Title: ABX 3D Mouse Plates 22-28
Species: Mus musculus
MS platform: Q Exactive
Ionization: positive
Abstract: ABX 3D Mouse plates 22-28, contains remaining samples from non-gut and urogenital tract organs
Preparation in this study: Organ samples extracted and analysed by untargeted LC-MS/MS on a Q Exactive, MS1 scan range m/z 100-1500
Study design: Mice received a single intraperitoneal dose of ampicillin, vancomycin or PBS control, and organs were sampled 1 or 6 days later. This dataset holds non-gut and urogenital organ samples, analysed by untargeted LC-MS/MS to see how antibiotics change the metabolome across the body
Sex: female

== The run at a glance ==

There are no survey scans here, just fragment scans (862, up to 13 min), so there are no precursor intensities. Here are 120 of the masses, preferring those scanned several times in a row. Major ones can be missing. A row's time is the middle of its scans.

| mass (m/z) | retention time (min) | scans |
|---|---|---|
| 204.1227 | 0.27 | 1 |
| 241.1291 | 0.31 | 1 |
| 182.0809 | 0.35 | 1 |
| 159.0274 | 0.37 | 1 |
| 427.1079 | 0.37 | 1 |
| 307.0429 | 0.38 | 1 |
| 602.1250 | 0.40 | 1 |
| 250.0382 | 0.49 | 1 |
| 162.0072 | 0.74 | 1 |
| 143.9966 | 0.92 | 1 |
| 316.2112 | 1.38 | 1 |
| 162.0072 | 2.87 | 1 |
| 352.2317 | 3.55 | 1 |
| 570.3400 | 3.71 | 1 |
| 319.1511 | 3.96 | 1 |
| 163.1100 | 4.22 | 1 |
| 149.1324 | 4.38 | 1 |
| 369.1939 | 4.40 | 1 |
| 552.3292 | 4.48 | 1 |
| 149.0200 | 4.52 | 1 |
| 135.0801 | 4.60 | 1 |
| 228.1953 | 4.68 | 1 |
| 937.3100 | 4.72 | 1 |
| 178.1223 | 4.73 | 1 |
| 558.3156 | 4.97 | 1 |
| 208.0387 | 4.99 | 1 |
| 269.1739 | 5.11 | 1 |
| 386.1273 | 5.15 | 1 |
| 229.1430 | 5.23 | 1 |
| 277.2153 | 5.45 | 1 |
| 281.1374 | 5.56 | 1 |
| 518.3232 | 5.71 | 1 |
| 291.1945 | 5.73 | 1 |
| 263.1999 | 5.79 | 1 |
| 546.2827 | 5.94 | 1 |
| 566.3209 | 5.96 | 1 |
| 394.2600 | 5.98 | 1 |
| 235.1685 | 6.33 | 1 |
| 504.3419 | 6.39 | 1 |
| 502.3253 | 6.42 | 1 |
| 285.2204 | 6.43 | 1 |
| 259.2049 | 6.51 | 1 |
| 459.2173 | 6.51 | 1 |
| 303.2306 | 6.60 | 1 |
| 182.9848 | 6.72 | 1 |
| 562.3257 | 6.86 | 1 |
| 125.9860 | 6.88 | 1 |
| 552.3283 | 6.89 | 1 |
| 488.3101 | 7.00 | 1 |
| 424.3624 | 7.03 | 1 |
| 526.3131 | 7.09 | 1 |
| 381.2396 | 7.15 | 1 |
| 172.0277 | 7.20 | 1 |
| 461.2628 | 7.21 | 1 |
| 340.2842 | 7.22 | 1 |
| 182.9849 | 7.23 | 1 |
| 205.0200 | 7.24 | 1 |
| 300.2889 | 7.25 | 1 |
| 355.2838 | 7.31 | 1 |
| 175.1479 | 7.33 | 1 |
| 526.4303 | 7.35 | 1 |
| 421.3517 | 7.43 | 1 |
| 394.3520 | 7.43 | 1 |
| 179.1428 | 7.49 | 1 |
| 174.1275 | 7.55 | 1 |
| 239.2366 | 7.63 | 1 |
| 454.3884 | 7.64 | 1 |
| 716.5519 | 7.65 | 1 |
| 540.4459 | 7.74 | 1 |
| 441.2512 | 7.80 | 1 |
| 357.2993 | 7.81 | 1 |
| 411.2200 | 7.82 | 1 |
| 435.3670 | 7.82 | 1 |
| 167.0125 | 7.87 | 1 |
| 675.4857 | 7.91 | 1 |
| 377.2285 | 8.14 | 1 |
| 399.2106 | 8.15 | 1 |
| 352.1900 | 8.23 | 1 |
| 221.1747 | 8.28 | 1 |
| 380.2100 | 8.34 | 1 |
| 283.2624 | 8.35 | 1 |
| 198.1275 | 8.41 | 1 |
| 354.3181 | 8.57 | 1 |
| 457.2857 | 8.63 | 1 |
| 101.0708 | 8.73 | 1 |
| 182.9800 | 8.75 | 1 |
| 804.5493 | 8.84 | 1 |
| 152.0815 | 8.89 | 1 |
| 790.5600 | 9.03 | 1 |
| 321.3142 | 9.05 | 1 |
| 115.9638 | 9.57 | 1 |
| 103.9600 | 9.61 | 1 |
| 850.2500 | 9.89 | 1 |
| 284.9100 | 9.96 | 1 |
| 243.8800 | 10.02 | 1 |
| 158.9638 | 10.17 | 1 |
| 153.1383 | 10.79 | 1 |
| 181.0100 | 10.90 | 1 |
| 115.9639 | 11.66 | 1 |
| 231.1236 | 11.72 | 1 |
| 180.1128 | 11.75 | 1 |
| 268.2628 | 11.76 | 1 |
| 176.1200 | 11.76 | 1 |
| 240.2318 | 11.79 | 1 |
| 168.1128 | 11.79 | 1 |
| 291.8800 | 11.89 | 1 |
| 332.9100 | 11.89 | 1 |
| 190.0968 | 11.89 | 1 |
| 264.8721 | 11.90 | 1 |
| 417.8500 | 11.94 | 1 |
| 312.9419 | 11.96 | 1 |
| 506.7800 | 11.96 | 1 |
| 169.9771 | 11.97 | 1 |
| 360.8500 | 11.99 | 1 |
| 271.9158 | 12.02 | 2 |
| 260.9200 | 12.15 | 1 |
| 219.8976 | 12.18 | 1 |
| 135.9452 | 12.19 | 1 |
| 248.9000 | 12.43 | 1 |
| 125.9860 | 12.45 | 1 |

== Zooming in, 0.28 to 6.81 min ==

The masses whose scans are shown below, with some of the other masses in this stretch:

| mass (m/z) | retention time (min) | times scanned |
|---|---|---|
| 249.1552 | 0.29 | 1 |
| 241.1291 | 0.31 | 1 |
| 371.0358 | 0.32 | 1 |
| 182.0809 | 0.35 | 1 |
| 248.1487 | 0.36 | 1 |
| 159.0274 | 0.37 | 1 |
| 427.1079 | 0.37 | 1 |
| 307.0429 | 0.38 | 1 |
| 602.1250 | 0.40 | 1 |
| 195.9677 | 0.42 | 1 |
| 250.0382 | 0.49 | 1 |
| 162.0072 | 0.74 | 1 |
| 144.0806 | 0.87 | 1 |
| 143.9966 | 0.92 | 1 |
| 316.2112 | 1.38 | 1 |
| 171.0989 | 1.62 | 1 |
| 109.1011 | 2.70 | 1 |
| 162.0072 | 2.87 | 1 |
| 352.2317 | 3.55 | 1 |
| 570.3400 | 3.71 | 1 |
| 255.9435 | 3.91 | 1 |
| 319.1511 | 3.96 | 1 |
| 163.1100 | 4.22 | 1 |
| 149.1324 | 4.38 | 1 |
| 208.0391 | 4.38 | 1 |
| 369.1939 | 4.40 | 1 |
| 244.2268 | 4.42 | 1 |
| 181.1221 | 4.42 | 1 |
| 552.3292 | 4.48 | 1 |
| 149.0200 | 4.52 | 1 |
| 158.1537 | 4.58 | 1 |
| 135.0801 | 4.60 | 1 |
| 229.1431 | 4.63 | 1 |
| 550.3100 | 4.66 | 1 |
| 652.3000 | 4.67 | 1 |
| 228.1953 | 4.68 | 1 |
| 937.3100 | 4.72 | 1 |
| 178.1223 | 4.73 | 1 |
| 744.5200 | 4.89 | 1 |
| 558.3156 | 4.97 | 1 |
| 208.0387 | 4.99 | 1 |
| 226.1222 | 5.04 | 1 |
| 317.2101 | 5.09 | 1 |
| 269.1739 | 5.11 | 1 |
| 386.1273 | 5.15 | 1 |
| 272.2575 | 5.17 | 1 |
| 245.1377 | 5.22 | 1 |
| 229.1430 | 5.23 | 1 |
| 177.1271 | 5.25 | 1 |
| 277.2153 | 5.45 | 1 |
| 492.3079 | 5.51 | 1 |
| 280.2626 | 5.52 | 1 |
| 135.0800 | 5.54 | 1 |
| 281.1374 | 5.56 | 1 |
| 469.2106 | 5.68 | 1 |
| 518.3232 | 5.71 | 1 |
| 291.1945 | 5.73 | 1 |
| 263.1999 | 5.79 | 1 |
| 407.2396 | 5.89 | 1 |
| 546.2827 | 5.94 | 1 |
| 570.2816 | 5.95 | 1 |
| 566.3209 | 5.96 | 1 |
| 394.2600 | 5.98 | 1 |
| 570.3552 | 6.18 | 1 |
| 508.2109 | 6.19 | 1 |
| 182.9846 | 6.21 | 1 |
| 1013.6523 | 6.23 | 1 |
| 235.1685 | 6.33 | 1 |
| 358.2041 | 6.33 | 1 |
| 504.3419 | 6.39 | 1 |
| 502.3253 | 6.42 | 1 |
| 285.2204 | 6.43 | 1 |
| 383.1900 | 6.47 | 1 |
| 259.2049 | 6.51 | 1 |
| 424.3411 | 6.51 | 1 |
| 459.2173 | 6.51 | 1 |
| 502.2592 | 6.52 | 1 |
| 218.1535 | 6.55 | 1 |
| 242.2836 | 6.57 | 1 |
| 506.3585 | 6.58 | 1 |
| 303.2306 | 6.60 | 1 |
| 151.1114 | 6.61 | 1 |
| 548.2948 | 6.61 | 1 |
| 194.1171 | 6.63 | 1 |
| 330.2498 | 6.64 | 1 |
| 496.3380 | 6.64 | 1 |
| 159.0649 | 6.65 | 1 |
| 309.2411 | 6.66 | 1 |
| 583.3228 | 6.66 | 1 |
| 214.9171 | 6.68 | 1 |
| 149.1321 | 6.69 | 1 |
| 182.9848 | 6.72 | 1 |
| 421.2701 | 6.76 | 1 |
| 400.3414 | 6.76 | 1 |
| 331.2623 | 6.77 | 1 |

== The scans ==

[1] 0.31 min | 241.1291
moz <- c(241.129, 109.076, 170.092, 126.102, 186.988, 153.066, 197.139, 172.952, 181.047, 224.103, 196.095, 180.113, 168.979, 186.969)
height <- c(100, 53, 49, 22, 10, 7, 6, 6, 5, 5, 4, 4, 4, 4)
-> Level 3: C10H16N4O3 | [M+H]+ | Anserine or isomer | Cn1cncc1CC(NC(=O)CCN)C(=O)O. (Organic acids and derivatives / Peptidomimetics).
Peaks: 241.129 C10H17N4O3+ precursor | 224.103 C10H14N3O3+ | 197.139 C9H17N4O+ | 180.113 C9H14N3O+ | 170.092 C7H12N3O2+ | 153.066 C7H9N2O2+ | 126.102 C6H12N3+ | 109.076 C6H9N2+

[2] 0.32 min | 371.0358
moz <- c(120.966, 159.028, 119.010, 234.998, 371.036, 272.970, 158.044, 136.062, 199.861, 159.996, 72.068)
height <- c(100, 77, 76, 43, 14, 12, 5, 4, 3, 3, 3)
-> Likely Inosine-5'-monophosphate, O=c1nc[nH]c2c1ncn2C1OC(COP(=O)(O)O)C(O)C1O (C10H13N4O8P, [M+Na]+).

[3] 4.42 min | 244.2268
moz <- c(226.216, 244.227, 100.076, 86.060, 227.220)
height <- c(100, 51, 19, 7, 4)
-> Likely formula C14H29NO2 ([M+H]+, ion C14H30NO2+). Confidence 0.95.
Peaks: 244.227 C14H30NO2+ precursor | 226.216 C14H28NO+ | 100.076 C5H10NO+ | 86.060 C4H8NO+

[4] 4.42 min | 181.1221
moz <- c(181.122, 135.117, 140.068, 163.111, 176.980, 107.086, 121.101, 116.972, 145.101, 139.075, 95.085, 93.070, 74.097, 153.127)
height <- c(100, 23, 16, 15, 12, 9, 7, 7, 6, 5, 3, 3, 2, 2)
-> Composition C11H17O2+; not identified further. Possibly formed in the source. Confidence 1.00.
Peaks: 181.122 C11H17O2+ precursor | 163.111 C11H15O+ | 153.127 C10H17O+ | 145.101 C11H13+ | 139.075 C8H11O2+ | 135.117 C10H15+ | 121.101 C9H13+ | 107.086 C8H11+ | 95.085 C7H11+ | 93.070 C7H9+

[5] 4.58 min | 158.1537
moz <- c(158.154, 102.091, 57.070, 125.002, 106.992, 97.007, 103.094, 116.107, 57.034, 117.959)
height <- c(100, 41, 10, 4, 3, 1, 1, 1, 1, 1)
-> Likely formula C9H19NO ([M+H]+, ion C9H20NO+). Confidence 0.96.
Peaks: 158.154 C9H20NO+ precursor | 102.091 C5H12NO+ | 57.070 C4H9+

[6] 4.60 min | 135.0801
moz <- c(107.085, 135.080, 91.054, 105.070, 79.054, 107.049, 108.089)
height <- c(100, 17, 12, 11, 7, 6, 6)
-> Composition C9H11O+; not identified further. Confidence 1.00. Likely class: Benzene and substituted derivatives.
Peaks: 135.080 C9H11O+ precursor | 107.085 C8H11+ | 107.049 C7H7O+ | 105.070 C8H9+ | 91.054 C7H7+ | 79.054 C6H7+

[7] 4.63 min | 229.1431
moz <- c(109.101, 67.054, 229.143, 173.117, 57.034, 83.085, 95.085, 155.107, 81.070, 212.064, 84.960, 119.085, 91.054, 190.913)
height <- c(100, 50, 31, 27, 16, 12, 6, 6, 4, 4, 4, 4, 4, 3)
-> Likely formula C12H20O4 ([M+H]+, ion C12H21O4+). Confidence 0.97.
Peaks: 229.143 C12H21O4+ precursor | 173.117 C9H17O3+ | 155.107 C9H15O2+ | 109.101 C8H13+ | 95.085 C7H11+ | 83.085 C6H11+ | 81.070 C6H9+ | 67.054 C5H7+ | 57.034 C3H5O+

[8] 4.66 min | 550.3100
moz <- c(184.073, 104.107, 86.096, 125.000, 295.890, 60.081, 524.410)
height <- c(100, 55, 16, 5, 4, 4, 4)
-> Composition C26H49NO9P+; not identified further. Confidence 0.93. Likely class: Glycerophospholipids.
Peaks: 184.073 C5H15NO4P+ | 125.000 C2H6O4P+ | 104.107 C5H14NO+ | 86.096 C5H12N+

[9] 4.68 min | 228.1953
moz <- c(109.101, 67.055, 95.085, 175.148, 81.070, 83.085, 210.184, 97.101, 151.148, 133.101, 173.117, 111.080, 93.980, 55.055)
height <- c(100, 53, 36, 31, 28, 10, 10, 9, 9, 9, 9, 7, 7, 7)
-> Composition C13H26NO2+; not identified further. Confidence 1.00.
Peaks: 210.184 C13H24NO+ | 175.148 C13H19+ | 151.148 C11H19+ | 133.101 C10H13+ | 111.080 C7H11O+ | 109.101 C8H13+ | 97.101 C7H13+ | 95.085 C7H11+ | 83.085 C6H11+ | 81.070 C6H9+ | 67.055 C5H7+ | 55.055 C4H7+

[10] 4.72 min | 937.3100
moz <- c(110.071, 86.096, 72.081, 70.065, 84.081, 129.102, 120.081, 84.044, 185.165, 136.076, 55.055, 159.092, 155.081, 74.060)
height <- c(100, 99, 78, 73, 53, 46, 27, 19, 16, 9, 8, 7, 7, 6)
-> Fragments with one fitting formula: 159.092 C10H11N2+, 155.081 C7H11N2O2+, 136.076 C8H10NO+, 129.102 C6H13N2O+, 120.081 C8H10N+, 110.071 C5H8N3+, 86.096 C5H12N+, 84.081 C5H10N+, 84.044 C4H6NO+, 74.060 C3H8NO+, 72.081 C4H10N+, 70.065 C4H8N+, 55.055 C4H7+. Often a marker: 120.081 (phenylalanine immonium), 110.071 (histidine immonium), 86.096 (leucine or isoleucine immonium); isomers are possible. No confident formula. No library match.

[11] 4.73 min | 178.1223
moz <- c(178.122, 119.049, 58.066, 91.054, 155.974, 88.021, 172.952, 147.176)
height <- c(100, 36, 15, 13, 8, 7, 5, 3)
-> Composition C11H16NO+; not identified further. Confidence 1.00.
Peaks: 178.122 C11H16NO+ precursor | 119.049 C8H7O+ | 91.054 C7H7+ | 58.066 C3H8N+
Ranked candidates for C11H16NO [M]+: (3-formylphenyl)methyl-trimethylazanium, C[N+](C)(C)Cc1cccc(C=O)c1 17% | (2-formylphenyl)methyl-trimethylazanium, C[N+](C)(C)Cc1ccccc1C=O 17% | trimethyl(phenacyl)azanium, C[N+](C)(C)CC(=O)c1ccccc1 16% | (4-formylphenyl)methyl-trimethylazanium, C[N+](C)(C)Cc1ccc(C=O)cc1 4% | none of these 46%

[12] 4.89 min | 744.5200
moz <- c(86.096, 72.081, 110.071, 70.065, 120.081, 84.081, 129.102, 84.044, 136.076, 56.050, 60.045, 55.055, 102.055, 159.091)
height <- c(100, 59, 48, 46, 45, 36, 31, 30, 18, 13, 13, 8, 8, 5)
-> Fragments with one fitting formula: 159.091 C10H11N2+, 136.076 C8H10NO+, 129.102 C6H13N2O+, 120.081 C8H10N+, 110.071 C5H8N3+, 102.055 C4H8NO2+, 86.096 C5H12N+, 84.081 C5H10N+, 84.044 C4H6NO+, 72.081 C4H10N+, 70.065 C4H8N+, 60.045 C2H6NO+, 56.050 C3H6N+, 55.055 C4H7+. Often a marker: 136.076 (tyrosine immonium), 120.081 (phenylalanine immonium), 110.071 (histidine immonium); isomers are possible. No confident formula. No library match.

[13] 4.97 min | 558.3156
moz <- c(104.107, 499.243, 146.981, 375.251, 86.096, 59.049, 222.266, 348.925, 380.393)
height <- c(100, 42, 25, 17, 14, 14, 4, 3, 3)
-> Likely formula C26H50NO8P ([M+Na]+, ion C26H50NNaO8P+). Confidence 0.98. Likely class: Glycerophospholipids.
Peaks: 499.243 C23H41NaO8P+ | 375.251 C21H36NaO4+ | 146.981 C2H5NaO4P+ | 104.107 C5H14NO+ | 86.096 C5H12N+ | 59.049 C3H7O+

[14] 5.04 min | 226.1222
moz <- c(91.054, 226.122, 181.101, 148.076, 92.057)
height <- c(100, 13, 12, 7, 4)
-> Composition C15H16NO+; not identified further. Confidence 1.00.
Peaks: 226.122 C15H16NO+ precursor | 181.101 C14H13+ | 148.076 C9H10NO+ | 91.054 C7H7+

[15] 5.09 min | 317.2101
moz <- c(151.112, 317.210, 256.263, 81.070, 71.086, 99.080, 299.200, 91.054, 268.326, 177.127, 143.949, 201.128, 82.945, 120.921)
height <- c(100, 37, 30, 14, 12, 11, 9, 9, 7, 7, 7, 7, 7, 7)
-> Composition C20H29O3+; not identified further. Confidence 0.99.
Peaks: 317.210 C20H29O3+ precursor | 299.200 C20H27O2+ | 201.128 C14H17O+ | 177.127 C12H17O+ | 151.112 C10H15O+ | 99.080 C6H11O+ | 91.054 C7H7+ | 81.070 C6H9+ | 71.086 C5H11+
Ranked candidates for C20H28O3 [M+H]+: C1C2CC3CC1CC(C2)C31OOC2(O1)C1CC3CC(C1)CC2C3 10% | CC=CCC1C(=O)C=C(OC(=O)C2C(C=C(C)C)C2(C)C)C1C 4% | none of these 86%

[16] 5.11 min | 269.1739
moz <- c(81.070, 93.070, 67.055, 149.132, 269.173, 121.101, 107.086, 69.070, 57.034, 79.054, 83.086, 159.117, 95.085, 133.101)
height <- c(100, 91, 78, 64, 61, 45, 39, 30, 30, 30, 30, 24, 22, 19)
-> Composition C15H25O4+; not identified further. Confidence 1.00.
Peaks: 269.173 C15H25O4+ precursor | 159.117 C12H15+ | 149.132 C11H17+ | 133.101 C10H13+ | 121.101 C9H13+ | 107.086 C8H11+ | 95.085 C7H11+ | 93.070 C7H9+ | 83.086 C6H11+ | 81.070 C6H9+ | 79.054 C6H7+ | 69.070 C5H9+ | 67.055 C5H7+ | 57.034 C3H5O+

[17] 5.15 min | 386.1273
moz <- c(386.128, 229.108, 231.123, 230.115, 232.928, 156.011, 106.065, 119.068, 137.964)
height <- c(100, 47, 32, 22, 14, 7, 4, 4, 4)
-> Likely formula C18H19N5O3S ([M+H]+, ion C18H20N5O3S+). Confidence 0.98. Likely class: Benzene and substituted derivatives.
Peaks: 386.128 C18H20N5O3S+ precursor | 231.123 C12H15N4O+ | 229.108 C12H13N4O+ | 156.011 C6H6NO2S+ | 106.065 C7H8N+
Ranked candidates for C18H19N5O3S [M+H]+: Nc1ccc(S(=O)(=O)Nc2nc3ccccc3nc2N2CCOCC2)cc1 11% | none of these 89%

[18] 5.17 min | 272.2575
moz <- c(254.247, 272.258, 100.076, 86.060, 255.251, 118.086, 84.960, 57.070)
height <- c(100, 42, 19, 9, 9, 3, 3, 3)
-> Likely formula C16H33NO2 ([M+H]+, ion C16H34NO2+). Confidence 0.81.
Peaks: 272.258 C16H34NO2+ precursor | 254.247 C16H32NO+ | 100.076 C5H10NO+ | 86.060 C4H8NO+
Ranked candidates for C16H33NO2 [M+H]+: CCCCCCCCCCCCN1CCOC(O)C1 (in silico) 11% | none of these 89%

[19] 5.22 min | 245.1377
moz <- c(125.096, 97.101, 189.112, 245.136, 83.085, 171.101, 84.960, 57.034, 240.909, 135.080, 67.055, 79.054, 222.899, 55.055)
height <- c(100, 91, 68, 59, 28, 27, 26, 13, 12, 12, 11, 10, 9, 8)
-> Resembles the [M+H]+ spectrum of Diethyl 2-methyl-3-oxosuccinate (CCOC(=O)C(=O)C(C)C(=O)OCC, m/z 203.0914); the precursor differs by +C3H6. Formula C12H20O5, [M+H]+. The scaffold is a hypothesis.
Peaks: 245.136 C12H21O5+ precursor | 189.112 C9H17O4+ | 171.101 C9H15O3+ | 135.080 C9H11O+ | 125.096 C8H13O+ | 97.101 C7H13+ | 83.085 C6H11+ | 79.054 C6H7+ | 67.055 C5H7+ | 57.034 C3H5O+ | 55.055 C4H7+

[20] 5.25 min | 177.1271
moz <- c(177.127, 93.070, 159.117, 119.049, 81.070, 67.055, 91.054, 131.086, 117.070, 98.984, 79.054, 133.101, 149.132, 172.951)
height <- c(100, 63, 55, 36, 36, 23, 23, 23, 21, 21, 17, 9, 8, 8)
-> Composition C12H17O+; not identified further. Confidence 1.00.
Peaks: 177.127 C12H17O+ precursor | 159.117 C12H15+ | 149.132 C11H17+ | 133.101 C10H13+ | 131.086 C10H11+ | 119.049 C8H7O+ | 117.070 C9H9+ | 93.070 C7H9+ | 91.054 C7H7+ | 81.070 C6H9+ | 79.054 C6H7+ | 67.055 C5H7+

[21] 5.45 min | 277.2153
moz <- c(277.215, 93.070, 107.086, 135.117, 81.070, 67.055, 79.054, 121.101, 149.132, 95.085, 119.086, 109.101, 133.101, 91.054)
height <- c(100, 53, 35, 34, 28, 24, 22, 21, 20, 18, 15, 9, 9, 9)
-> Composition C18H29O2+; not identified further. Confidence 1.00. Likely class: Fatty Acyls.
Peaks: 277.215 C18H29O2+ precursor | 149.132 C11H17+ | 135.117 C10H15+ | 133.101 C10H13+ | 121.101 C9H13+ | 119.086 C9H11+ | 109.101 C8H13+ | 107.086 C8H11+ | 95.085 C7H11+ | 93.070 C7H9+ | 91.054 C7H7+ | 81.070 C6H9+ | 79.054 C6H7+ | 67.055 C5H7+

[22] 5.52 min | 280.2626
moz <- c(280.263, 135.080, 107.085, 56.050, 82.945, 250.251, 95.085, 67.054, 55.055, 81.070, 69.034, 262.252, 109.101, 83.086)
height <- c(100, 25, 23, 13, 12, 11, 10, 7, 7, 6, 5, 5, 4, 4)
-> Composition C18H34NO+; not identified further. Confidence 0.95.
Peaks: 280.263 C18H34NO+ precursor | 262.252 C18H32N+ | 135.080 C9H11O+ | 109.101 C8H13+ | 107.085 C8H11+ | 95.085 C7H11+ | 83.086 C6H11+ | 81.070 C6H9+ | 69.034 C4H5O+ | 67.054 C5H7+ | 56.050 C3H6N+ | 55.055 C4H7+

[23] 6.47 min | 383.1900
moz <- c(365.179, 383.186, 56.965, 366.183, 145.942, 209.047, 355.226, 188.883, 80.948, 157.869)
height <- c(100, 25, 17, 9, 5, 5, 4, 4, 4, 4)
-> Neutral losses: H2O to 365.179. Formula candidates: C16H31O10+ 0.69. The first would be C16H30O10 as [M+H]+. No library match.

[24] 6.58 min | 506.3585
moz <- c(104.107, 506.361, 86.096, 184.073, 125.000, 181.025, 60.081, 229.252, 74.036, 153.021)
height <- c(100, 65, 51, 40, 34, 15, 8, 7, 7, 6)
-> Likely formula C26H52NO6P ([M+H]+, ion C26H53NO6P+). Confidence 0.93. Likely class: Glycerophospholipids.
Peaks: 506.361 C26H53NO6P+ precursor | 229.252 C15H33O+ | 184.073 C5H15NO4P+ | 181.025 C5H10O5P+ | 125.000 C2H6O4P+ | 104.107 C5H14NO+ | 86.096 C5H12N+ | 60.081 C3H10N+

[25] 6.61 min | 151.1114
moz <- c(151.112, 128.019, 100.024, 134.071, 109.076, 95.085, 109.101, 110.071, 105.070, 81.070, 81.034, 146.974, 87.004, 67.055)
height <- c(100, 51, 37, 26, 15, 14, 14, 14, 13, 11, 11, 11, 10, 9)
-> Likely formula C10H14O ([M+H]+, ion C10H15O+).

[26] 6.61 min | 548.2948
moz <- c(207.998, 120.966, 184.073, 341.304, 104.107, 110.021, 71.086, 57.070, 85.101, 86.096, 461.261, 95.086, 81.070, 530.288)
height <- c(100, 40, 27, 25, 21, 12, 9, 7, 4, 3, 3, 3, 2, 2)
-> Likely the lipid LPS 18:0 (C24H48NO9P, [M+Na]+). Confidence 0.78.
Peaks: 341.304 C21H41O3+ | 207.998 C3H8NNaO6P+ | 110.021 C3H5NNaO2+ | 104.107 C5H14NO+ | 71.086 C5H11+ | 57.070 C4H9+

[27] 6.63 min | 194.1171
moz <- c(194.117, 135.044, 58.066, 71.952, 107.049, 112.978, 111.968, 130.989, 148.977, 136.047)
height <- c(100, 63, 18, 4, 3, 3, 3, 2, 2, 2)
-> Tentatively (4-carboxyphenyl)methyl-trimethylazanium, C[N+](C)(C)Cc1ccc(C(=O)O)cc1 (C11H16NO2, [M]+). Confidence 0.57.
Peaks: 194.117 C11H16NO2+ precursor | 135.044 C8H7O2+ | 107.049 C7H7O+ | 58.066 C3H8N+
Ranked candidates for C11H16NO2 [M]+: (4-carboxyphenyl)methyl-trimethylazanium, C[N+](C)(C)Cc1ccc(C(=O)O)cc1 57% | (3-carboxyphenyl)methyl-trimethylazanium, C[N+](C)(C)Cc1cccc(C(=O)O)c1 6% | none of these 37%

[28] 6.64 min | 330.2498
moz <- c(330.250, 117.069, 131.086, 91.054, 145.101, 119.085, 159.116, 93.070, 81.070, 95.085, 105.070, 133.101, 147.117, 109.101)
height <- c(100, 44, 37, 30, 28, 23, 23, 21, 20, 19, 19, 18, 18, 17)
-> Ion formula probably C22H33O2+. What was isolated is the M+1 isotope of that ion. Confidence 0.84.

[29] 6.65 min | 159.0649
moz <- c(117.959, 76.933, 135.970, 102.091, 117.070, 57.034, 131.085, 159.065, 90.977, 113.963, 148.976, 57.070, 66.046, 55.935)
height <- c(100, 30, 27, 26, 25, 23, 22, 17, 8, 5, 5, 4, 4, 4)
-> Ion formula probably C7H11O4+. A better scan would help confirm this. Much of the strong signal is not assigned to this ion.

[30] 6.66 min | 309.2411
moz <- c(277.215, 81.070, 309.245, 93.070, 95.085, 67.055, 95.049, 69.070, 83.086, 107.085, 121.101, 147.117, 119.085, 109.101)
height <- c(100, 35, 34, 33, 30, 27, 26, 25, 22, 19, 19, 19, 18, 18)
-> Likely the lipid FA 18:3;O methyl ester (C19H32O3, [M+H]+). Confidence 0.72.
Peaks: 309.245 C19H33O3+ precursor | 277.215 C18H29O2+ | 147.117 C11H15+ | 121.101 C9H13+ | 119.085 C9H11+ | 109.101 C8H13+ | 107.085 C8H11+ | 95.085 C7H11+ | 95.049 C6H7O+ | 93.070 C7H9+ | 83.086 C6H11+ | 81.070 C6H9+ | 69.070 C5H9+ | 67.055 C5H7+

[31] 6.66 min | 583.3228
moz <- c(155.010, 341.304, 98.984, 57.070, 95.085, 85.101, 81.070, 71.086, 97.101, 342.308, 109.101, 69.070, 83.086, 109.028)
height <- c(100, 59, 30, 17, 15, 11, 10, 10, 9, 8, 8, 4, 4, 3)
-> Likely the lipid LPI 18:0 (C27H53O12P, [M+H-H2O]+). Confidence 0.84.
Peaks: 341.304 C21H41O3+ | 155.010 C3H8O5P+ | 109.101 C8H13+ | 98.984 H4O4P+ | 97.101 C7H13+ | 95.085 C7H11+ | 85.101 C6H13+ | 81.070 C6H9+ | 71.086 C5H11+ | 69.070 C5H9+ | 57.070 C4H9+

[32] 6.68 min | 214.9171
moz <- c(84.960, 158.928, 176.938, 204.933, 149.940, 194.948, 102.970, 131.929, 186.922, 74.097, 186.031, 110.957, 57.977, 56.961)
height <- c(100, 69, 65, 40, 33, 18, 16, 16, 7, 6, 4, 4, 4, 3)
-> Likely inorganic or metal-containing ion. Confidence 0.80.

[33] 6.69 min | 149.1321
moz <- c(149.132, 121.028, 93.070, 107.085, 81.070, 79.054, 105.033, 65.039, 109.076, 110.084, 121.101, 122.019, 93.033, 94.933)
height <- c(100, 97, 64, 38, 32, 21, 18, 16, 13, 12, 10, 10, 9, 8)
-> Composition C11H17+; not identified further. Confidence 1.00.
Peaks: 149.132 C11H17+ precursor | 121.101 C9H13+ | 107.085 C8H11+ | 93.070 C7H9+ | 81.070 C6H9+ | 79.054 C6H7+ | 65.039 C5H5+

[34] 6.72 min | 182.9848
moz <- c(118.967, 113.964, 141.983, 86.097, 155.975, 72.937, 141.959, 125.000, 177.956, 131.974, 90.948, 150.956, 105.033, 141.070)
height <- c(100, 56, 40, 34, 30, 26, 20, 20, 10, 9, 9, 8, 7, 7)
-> Likely inorganic or metal-containing ion. Confidence 0.80.

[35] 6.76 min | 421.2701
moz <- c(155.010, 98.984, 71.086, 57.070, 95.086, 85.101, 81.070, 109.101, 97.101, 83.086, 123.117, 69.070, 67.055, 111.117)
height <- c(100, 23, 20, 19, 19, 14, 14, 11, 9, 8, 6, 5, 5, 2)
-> Ion formula probably C23H42KO4+. Another ion of the same compound would help confirm this. Confidence 0.75.
Peaks: 155.010 C5H8KO3+ | 123.117 C9H15+ | 109.101 C8H13+ | 98.984 C2H4KO2+ | 97.101 C7H13+ | 95.086 C7H11+ | 85.101 C6H13+ | 83.086 C6H11+ | 81.070 C6H9+ | 71.086 C5H11+ | 69.070 C5H9+ | 67.055 C5H7+ | 57.070 C4H9+

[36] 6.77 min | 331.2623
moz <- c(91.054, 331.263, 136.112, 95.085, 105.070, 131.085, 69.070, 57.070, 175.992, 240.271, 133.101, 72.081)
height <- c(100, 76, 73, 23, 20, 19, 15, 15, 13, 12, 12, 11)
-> A weak lead: FA 22:5, C22H34O2, [M+H]+. Confidence 0.53.
Peaks: 331.263 C22H35O2+ precursor | 133.101 C10H13+ | 131.085 C10H11+ | 105.070 C8H9+ | 95.085 C7H11+ | 91.054 C7H7+ | 69.070 C5H9+ | 57.070 C4H9+

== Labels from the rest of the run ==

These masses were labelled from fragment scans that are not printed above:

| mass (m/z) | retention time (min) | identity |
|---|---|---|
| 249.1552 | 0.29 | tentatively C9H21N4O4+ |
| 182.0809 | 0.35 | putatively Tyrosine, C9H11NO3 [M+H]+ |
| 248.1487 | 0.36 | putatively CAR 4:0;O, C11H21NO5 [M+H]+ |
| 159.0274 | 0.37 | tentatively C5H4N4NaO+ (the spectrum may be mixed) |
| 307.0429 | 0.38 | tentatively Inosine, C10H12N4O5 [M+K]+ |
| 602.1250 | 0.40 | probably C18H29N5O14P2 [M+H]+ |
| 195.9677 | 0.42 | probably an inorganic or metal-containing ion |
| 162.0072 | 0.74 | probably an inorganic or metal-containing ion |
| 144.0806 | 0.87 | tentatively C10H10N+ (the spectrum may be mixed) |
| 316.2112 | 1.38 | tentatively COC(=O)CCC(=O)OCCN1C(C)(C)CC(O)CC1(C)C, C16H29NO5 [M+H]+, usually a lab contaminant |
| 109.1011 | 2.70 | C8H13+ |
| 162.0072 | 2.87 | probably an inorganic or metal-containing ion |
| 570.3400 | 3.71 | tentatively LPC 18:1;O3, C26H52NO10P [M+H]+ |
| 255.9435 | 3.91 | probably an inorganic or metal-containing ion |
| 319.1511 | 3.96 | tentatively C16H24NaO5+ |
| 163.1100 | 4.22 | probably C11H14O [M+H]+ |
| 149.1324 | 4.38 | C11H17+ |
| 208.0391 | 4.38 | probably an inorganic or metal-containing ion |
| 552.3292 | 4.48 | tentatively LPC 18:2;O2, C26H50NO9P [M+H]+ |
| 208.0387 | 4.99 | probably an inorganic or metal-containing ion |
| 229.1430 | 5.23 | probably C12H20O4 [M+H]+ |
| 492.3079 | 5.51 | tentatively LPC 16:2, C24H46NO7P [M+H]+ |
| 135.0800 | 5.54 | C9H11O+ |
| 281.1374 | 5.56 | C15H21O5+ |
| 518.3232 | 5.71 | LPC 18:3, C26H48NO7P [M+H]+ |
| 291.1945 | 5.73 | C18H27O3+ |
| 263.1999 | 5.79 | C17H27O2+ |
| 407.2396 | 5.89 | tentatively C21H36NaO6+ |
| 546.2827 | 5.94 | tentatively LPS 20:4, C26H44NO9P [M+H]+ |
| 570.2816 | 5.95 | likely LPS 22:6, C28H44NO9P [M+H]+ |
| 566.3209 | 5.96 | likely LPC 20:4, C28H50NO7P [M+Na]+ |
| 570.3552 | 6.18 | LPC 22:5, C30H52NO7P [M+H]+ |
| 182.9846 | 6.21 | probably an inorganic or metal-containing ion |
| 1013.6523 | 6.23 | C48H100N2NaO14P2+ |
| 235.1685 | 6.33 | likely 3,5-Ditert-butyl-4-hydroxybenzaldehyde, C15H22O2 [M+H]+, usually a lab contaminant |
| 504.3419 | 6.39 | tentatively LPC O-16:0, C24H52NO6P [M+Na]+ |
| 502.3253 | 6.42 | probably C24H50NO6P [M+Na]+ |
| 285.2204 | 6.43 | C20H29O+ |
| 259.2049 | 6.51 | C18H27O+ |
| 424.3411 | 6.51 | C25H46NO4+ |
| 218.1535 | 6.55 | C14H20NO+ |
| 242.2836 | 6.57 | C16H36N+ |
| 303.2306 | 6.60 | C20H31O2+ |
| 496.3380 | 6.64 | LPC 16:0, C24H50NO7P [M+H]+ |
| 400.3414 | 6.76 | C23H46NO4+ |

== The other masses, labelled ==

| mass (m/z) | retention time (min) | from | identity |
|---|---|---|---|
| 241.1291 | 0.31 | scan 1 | tentatively Anserine or an isomer, C10H16N4O3 [M+H]+ |
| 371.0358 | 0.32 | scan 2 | likely Inosine-5'-monophosphate, C10H13N4O8P [M+Na]+ |
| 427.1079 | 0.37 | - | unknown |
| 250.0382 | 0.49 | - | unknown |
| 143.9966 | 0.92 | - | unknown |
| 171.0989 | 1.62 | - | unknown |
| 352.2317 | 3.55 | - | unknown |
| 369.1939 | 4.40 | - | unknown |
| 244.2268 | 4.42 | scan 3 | probably C14H29NO2 [M+H]+ |
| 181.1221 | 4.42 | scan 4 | C11H17O2+ |
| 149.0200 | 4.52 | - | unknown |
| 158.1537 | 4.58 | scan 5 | probably C9H19NO [M+H]+ |
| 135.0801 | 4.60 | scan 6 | C9H11O+ |
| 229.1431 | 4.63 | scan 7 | probably C12H20O4 [M+H]+ |
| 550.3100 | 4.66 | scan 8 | C26H49NO9P+ |
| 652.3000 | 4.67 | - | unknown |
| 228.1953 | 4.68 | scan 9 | C13H26NO2+ |
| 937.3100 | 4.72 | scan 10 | unknown |
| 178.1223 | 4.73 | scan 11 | C11H16NO+ |
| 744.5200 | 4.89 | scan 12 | unknown |
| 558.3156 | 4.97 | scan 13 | probably C26H50NO8P [M+Na]+ |
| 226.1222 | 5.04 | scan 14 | C15H16NO+ |
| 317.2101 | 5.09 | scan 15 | C20H29O3+ |
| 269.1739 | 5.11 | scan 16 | C15H25O4+ |
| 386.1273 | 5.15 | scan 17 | probably C18H19N5O3S [M+H]+ |
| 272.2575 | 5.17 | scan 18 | probably C16H33NO2 [M+H]+ |
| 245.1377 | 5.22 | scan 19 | probably C12H20O5 [M+H]+ |
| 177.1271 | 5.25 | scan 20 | C12H17O+ |
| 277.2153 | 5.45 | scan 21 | C18H29O2+ |
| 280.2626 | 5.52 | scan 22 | C18H34NO+ |
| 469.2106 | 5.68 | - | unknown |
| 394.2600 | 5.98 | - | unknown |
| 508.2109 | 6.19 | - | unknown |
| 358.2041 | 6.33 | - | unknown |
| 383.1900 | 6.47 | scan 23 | unknown |
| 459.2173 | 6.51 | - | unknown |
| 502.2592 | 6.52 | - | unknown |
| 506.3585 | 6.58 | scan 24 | probably C26H52NO6P [M+H]+ |
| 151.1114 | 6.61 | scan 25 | probably C10H14O [M+H]+ |
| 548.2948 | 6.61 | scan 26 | likely LPS 18:0, C24H48NO9P [M+Na]+ |
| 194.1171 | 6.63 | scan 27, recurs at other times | tentatively (4-carboxyphenyl)methyl-trimethylazanium, C11H16NO2 [M]+, usually a lab contaminant (perhaps background, or a peak's tail) |
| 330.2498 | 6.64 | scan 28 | perhaps an isotope peak of C22H33O2+ |
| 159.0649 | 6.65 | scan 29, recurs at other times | tentatively C7H11O4+ (the spectrum may be mixed) (perhaps background, or a peak's tail) |
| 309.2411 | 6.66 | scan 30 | likely FA 18:3;O methyl ester, C19H32O3 [M+H]+ |
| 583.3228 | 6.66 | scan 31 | likely LPI 18:0, C27H53O12P [M+H-H2O]+ |
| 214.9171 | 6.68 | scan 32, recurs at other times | probably an inorganic or metal-containing ion (perhaps background, or a peak's tail) |
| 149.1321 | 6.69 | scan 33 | C11H17+ |
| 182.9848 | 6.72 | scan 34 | probably an inorganic or metal-containing ion |
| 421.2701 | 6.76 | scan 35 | tentatively C23H42KO4+ |
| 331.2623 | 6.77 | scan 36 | tentatively FA 22:5, C22H34O2 [M+H]+ |